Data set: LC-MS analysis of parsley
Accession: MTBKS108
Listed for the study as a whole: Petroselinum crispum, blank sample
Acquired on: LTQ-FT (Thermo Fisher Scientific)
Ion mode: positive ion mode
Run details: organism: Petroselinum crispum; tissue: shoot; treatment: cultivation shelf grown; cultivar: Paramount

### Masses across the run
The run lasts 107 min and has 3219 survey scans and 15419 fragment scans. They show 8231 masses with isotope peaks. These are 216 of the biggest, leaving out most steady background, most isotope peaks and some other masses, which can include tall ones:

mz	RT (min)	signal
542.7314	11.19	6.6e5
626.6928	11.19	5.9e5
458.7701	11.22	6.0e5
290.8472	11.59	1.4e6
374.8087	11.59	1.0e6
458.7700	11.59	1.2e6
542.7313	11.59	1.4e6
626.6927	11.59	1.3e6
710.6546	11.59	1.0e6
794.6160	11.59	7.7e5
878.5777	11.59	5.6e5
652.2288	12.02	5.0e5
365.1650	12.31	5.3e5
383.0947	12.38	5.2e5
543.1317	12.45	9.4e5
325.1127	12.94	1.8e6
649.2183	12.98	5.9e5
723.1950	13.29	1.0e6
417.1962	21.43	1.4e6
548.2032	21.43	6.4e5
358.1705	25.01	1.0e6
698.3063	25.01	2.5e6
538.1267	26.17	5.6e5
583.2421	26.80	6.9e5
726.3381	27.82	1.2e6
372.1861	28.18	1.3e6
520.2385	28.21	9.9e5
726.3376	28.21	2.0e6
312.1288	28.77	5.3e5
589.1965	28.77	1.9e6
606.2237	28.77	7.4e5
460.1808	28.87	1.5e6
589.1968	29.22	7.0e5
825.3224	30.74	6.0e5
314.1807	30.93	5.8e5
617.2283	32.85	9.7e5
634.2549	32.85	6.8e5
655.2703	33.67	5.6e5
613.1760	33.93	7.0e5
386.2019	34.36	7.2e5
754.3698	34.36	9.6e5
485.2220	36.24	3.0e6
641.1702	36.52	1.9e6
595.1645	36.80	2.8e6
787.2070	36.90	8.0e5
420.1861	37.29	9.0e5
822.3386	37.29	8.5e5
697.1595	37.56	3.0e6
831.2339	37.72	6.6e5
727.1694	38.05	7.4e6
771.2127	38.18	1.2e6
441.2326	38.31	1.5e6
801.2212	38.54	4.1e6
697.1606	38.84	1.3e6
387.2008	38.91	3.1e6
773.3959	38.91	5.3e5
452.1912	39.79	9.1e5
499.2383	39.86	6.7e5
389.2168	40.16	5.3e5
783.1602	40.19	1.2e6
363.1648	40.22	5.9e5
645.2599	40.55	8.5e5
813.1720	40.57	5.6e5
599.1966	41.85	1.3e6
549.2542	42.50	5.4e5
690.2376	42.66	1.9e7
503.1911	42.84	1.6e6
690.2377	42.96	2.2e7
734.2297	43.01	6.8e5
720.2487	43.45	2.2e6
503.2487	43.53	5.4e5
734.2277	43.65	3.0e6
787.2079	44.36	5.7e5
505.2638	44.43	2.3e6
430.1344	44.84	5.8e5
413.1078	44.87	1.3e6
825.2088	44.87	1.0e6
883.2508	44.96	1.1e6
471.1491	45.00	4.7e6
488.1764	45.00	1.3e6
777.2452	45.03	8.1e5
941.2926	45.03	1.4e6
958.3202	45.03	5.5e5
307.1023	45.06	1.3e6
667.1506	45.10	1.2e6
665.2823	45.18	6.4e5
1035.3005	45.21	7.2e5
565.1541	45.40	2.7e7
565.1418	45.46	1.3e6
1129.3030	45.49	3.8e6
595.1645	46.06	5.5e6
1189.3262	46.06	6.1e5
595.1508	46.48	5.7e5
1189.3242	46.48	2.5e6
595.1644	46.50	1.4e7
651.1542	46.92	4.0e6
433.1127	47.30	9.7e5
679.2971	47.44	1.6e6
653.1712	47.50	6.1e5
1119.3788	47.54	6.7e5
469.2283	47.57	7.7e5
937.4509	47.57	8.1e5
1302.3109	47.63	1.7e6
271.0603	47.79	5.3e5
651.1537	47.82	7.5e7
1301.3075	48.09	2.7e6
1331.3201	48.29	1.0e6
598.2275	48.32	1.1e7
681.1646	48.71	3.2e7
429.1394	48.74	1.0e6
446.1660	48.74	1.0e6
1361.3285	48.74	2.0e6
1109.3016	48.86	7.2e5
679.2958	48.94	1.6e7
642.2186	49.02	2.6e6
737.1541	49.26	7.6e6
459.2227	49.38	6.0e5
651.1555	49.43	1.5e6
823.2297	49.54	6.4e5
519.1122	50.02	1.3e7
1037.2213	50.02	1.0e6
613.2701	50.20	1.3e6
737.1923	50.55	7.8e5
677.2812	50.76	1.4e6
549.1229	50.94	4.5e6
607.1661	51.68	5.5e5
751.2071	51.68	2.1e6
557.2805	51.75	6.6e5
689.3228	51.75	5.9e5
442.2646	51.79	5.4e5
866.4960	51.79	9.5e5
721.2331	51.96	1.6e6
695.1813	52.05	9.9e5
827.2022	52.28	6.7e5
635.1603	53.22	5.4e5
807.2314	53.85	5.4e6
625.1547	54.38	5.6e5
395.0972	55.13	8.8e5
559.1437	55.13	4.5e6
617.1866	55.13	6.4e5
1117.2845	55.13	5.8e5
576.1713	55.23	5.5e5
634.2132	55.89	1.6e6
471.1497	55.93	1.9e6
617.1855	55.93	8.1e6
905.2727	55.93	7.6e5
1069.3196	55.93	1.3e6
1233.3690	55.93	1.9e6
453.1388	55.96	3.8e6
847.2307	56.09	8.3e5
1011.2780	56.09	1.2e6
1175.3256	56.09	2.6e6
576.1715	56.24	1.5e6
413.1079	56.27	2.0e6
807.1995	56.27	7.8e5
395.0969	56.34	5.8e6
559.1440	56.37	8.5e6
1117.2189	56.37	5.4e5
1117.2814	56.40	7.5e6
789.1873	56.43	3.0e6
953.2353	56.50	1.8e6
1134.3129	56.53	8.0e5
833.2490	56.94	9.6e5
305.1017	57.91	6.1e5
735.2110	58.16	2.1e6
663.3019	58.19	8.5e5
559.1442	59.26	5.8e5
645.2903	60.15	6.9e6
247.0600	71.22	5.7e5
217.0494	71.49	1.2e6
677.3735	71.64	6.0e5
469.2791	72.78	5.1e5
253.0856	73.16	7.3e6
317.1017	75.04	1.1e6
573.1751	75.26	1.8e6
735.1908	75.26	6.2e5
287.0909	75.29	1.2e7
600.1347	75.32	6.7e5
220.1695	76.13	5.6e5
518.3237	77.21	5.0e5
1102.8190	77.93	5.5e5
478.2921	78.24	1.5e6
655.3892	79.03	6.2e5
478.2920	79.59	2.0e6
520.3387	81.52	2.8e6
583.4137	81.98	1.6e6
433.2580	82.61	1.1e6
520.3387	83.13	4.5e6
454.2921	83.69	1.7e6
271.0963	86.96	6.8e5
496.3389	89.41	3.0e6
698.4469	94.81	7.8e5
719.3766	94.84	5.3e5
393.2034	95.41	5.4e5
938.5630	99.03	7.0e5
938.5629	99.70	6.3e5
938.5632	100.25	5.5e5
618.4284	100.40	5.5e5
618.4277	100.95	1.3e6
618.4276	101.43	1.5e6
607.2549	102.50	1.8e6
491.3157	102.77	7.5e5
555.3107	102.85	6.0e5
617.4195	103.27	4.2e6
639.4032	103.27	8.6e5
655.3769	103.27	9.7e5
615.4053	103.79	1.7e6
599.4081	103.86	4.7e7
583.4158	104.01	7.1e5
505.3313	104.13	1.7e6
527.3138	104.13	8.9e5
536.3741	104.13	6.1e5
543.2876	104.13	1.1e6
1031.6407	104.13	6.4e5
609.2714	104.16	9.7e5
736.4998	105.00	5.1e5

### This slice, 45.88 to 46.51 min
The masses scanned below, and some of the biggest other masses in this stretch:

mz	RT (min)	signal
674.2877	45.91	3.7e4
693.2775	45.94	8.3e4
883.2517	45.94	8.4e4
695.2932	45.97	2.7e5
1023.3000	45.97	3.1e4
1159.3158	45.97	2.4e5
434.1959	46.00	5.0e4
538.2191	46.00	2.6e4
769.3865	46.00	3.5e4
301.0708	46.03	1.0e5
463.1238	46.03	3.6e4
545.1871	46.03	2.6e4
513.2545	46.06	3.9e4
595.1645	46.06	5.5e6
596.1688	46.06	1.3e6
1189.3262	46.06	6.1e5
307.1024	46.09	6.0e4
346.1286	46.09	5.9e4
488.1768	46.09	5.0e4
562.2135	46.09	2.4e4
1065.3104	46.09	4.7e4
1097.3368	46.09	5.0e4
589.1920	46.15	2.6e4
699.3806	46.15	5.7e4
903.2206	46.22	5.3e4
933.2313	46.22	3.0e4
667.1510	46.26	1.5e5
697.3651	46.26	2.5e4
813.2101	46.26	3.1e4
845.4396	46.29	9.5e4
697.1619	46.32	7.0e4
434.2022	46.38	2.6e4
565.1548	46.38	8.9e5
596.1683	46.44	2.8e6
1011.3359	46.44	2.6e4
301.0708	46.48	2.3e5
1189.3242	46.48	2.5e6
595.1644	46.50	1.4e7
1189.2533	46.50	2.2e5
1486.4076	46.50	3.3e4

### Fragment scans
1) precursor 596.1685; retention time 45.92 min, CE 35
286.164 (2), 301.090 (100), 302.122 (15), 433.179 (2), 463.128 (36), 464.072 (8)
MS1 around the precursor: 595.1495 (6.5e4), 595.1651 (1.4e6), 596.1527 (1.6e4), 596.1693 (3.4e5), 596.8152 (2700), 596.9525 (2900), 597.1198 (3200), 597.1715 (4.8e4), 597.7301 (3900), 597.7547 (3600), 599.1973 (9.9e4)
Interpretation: Best ion formula, uncertain: C27H31O15+. The selected precursor is its M+1 isotope peak.

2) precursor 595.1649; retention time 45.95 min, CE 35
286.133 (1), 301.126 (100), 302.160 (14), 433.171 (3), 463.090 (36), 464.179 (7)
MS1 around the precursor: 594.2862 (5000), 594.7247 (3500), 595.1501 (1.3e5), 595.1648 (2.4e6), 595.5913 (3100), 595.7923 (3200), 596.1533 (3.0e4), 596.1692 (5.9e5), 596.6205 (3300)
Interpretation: Best ion formula, uncertain: C27H31O15+. A better scan would help confirm this.

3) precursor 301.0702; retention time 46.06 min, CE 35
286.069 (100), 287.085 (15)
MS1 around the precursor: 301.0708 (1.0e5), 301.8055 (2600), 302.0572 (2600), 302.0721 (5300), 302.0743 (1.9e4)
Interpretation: Composition C16H13O6+; not identified further. A better scan would help confirm this. Much of the strong signal is not assigned to this ion.

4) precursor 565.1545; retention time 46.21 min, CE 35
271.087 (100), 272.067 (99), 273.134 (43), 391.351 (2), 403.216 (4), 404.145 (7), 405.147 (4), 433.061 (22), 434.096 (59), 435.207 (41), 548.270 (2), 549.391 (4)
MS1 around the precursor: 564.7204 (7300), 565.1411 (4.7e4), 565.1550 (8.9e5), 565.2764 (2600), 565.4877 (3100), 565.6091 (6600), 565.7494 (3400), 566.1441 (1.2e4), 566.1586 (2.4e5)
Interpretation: Best ion formula, uncertain: C26H29O14+. A better scan would help confirm this.

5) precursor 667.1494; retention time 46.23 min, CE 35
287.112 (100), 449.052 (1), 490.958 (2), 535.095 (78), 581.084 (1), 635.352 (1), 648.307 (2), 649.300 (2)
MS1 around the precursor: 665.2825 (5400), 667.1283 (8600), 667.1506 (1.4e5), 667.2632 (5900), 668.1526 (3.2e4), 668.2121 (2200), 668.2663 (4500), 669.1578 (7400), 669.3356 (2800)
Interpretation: Level 4: C29H30O18 | [M+H]+.
Annotated peaks:
- 287.112 C13H19O7+
- 535.095 C20H23O17+ loss of C9H8O

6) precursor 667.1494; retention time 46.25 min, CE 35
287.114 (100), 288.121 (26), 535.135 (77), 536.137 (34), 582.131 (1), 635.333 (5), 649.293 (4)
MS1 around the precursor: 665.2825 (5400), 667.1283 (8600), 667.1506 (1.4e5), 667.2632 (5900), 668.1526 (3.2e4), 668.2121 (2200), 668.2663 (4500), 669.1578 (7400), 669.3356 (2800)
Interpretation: Candidate ion formulas, none certain: C23H32N4O17P+ 0.23.

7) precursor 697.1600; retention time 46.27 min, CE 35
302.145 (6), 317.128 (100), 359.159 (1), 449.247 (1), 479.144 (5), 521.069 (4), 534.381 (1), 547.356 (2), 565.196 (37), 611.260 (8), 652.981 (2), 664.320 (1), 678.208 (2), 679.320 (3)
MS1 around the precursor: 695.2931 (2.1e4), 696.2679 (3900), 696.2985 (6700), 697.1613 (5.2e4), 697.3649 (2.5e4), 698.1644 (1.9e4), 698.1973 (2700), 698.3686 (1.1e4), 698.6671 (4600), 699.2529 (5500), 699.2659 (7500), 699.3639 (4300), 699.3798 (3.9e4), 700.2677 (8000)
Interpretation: Candidate ion formulas, none certain: C24H34N4O18P+ 0.12.

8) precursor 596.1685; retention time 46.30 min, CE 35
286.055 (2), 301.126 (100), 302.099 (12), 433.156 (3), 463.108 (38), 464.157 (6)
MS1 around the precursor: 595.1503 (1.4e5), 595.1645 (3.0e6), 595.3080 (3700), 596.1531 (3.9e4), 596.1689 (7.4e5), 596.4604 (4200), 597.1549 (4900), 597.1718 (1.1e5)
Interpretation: Best ion formula, uncertain: C27H31O15+. The selected precursor is its M+1 isotope peak.

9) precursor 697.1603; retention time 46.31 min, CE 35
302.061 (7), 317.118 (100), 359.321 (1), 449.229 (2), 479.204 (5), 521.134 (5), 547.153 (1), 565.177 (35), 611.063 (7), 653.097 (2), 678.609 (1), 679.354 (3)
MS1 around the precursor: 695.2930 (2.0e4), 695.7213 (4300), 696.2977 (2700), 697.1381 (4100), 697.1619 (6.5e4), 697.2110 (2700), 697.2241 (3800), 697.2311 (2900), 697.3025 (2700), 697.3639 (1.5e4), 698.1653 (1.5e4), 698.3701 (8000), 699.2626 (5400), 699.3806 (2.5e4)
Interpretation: Candidate ion formulas, none certain: C24H34N4O18P+ 0.20.

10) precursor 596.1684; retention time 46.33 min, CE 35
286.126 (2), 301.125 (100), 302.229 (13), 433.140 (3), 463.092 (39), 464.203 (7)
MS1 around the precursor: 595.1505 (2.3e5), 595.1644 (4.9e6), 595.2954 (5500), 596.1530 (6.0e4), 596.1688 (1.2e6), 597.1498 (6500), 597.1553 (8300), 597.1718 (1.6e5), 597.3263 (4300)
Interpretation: Composition C27H31O15+; not identified further. The selected precursor is its M+1 isotope peak.

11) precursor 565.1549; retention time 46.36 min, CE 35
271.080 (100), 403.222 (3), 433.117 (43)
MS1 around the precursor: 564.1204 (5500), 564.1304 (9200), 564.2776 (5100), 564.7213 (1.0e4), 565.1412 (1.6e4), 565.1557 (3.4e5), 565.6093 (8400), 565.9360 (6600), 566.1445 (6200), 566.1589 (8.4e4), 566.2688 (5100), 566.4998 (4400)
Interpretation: Composition C26H29O14+; not identified further. (p = 0.91).
Possible structures for C26H28O14 [M+H]+ (probability):
- Ficuflavoside, O=c1cc(-c2ccc(O)cc2)oc2c(C3OC(CO)C(O)C(O)C3OC3OCC(O)(CO)C3O)c(O)cc(O)c12 0.06
- Genistein 7-O-glucoside-4'-O-apioside, O=c1c(-c2ccc(OC3OCC(O)(CO)C3O)cc2)coc2cc(OC3OC(CO)C(O)C(O)C3O)cc(O)c12 0.05
- other 0.89
Annotated peaks:
- 271.080 C12H15O7+

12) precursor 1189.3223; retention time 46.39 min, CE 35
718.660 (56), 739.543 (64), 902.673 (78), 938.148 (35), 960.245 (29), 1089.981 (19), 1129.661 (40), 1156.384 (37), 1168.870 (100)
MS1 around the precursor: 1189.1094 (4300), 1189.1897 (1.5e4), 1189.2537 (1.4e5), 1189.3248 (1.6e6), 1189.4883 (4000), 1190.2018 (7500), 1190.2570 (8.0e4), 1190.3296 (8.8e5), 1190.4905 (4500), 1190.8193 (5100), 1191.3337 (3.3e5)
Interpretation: Best ion formula, uncertain: C54H61O30+. A better scan would help confirm this. Much of the strong signal is not assigned to this ion.

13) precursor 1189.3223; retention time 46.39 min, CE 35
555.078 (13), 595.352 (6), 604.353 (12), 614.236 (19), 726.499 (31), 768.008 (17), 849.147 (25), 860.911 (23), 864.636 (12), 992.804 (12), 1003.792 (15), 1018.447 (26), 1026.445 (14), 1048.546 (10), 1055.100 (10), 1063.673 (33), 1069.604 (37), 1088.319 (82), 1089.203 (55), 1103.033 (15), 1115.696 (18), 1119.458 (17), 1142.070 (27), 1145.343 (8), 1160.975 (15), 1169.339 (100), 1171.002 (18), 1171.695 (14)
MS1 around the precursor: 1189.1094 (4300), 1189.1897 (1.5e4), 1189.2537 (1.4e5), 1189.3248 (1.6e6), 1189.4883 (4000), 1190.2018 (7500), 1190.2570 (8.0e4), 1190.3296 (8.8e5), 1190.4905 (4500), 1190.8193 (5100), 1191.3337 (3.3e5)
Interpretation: Best ion formula, uncertain: C54H61O30+. A better scan would help confirm this. Much of the strong signal is not assigned to this ion.

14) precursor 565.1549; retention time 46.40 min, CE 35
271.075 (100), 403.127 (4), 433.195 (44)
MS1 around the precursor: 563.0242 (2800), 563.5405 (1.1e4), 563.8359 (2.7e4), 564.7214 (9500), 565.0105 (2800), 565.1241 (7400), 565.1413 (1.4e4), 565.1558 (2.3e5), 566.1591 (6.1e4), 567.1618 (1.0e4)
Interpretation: Best ion formula, uncertain: C26H29O14+. A better scan would help confirm this. (p = 0.89).
Annotated peaks:
- 271.075 C19H11O2+

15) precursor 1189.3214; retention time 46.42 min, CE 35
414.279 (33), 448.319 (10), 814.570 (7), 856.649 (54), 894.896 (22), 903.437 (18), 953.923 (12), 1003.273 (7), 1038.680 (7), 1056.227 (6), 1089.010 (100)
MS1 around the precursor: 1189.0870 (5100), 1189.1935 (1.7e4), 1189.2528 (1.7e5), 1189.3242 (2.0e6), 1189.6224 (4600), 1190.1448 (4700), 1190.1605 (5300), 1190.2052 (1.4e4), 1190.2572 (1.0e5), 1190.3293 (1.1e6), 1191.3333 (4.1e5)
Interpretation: Best ion formula, uncertain: C54H61O30+. A better scan would help confirm this. Much of the strong signal is not assigned to this ion.

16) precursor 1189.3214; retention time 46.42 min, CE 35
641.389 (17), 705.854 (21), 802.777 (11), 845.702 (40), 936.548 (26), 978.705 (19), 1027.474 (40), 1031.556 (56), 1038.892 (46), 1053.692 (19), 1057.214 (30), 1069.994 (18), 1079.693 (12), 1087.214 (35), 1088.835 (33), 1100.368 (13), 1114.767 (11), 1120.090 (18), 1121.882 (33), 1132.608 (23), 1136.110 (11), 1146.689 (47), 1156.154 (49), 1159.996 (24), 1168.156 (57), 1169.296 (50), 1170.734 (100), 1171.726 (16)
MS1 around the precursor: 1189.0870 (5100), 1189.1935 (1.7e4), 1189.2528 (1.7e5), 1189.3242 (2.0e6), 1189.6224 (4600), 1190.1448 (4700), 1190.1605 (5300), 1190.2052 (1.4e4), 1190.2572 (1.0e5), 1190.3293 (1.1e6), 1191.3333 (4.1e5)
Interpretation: Best ion formula, uncertain: C54H61O30+. A better scan would help confirm this. Much of the strong signal is not assigned to this ion.

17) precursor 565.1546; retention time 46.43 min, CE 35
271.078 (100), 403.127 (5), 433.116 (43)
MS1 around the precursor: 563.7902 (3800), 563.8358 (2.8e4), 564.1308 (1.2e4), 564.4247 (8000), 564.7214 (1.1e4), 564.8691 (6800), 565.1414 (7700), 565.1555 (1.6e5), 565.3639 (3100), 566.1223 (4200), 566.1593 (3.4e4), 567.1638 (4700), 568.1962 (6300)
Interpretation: Best ion formula, uncertain: C26H29O14+. A better scan would help confirm this.

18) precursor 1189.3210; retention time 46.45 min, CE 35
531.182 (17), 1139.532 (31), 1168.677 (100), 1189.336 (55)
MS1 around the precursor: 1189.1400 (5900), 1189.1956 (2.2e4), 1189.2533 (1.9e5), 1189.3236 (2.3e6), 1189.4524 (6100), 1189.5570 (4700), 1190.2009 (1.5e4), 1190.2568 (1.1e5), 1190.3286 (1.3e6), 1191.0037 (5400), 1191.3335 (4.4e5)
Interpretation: Best ion formula, uncertain: C54H61O30+. A better scan would help confirm this. Much of the strong signal is not assigned to this ion.

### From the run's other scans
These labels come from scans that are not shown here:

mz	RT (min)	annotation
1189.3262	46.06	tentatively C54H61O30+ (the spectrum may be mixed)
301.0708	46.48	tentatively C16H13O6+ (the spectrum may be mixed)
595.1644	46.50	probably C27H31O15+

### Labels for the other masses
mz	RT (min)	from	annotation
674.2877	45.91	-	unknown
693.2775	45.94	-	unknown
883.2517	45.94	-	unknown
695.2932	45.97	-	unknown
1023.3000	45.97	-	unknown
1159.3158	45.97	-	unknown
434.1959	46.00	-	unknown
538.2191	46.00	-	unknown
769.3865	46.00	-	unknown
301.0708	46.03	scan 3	probably C16H13O6+ (the spectrum may be mixed)
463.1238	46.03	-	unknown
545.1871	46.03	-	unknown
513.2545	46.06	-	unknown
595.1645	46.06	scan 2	tentatively C27H31O15+
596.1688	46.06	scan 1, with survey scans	probably an isotope peak of 595.1645
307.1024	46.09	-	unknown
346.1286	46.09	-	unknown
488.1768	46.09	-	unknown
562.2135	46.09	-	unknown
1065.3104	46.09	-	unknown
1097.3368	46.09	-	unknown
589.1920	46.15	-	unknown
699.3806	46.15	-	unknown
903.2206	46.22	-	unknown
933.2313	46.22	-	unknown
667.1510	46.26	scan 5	probably C29H30O18 [M+H]+
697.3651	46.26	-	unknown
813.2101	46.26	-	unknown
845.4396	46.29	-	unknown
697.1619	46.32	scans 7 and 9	unknown
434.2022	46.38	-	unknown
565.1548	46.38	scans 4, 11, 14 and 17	tentatively C26H29O14+
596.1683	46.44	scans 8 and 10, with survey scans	probably an isotope peak of 595.1644
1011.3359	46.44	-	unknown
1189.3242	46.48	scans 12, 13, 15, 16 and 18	tentatively C54H61O30+ (the spectrum may be mixed)
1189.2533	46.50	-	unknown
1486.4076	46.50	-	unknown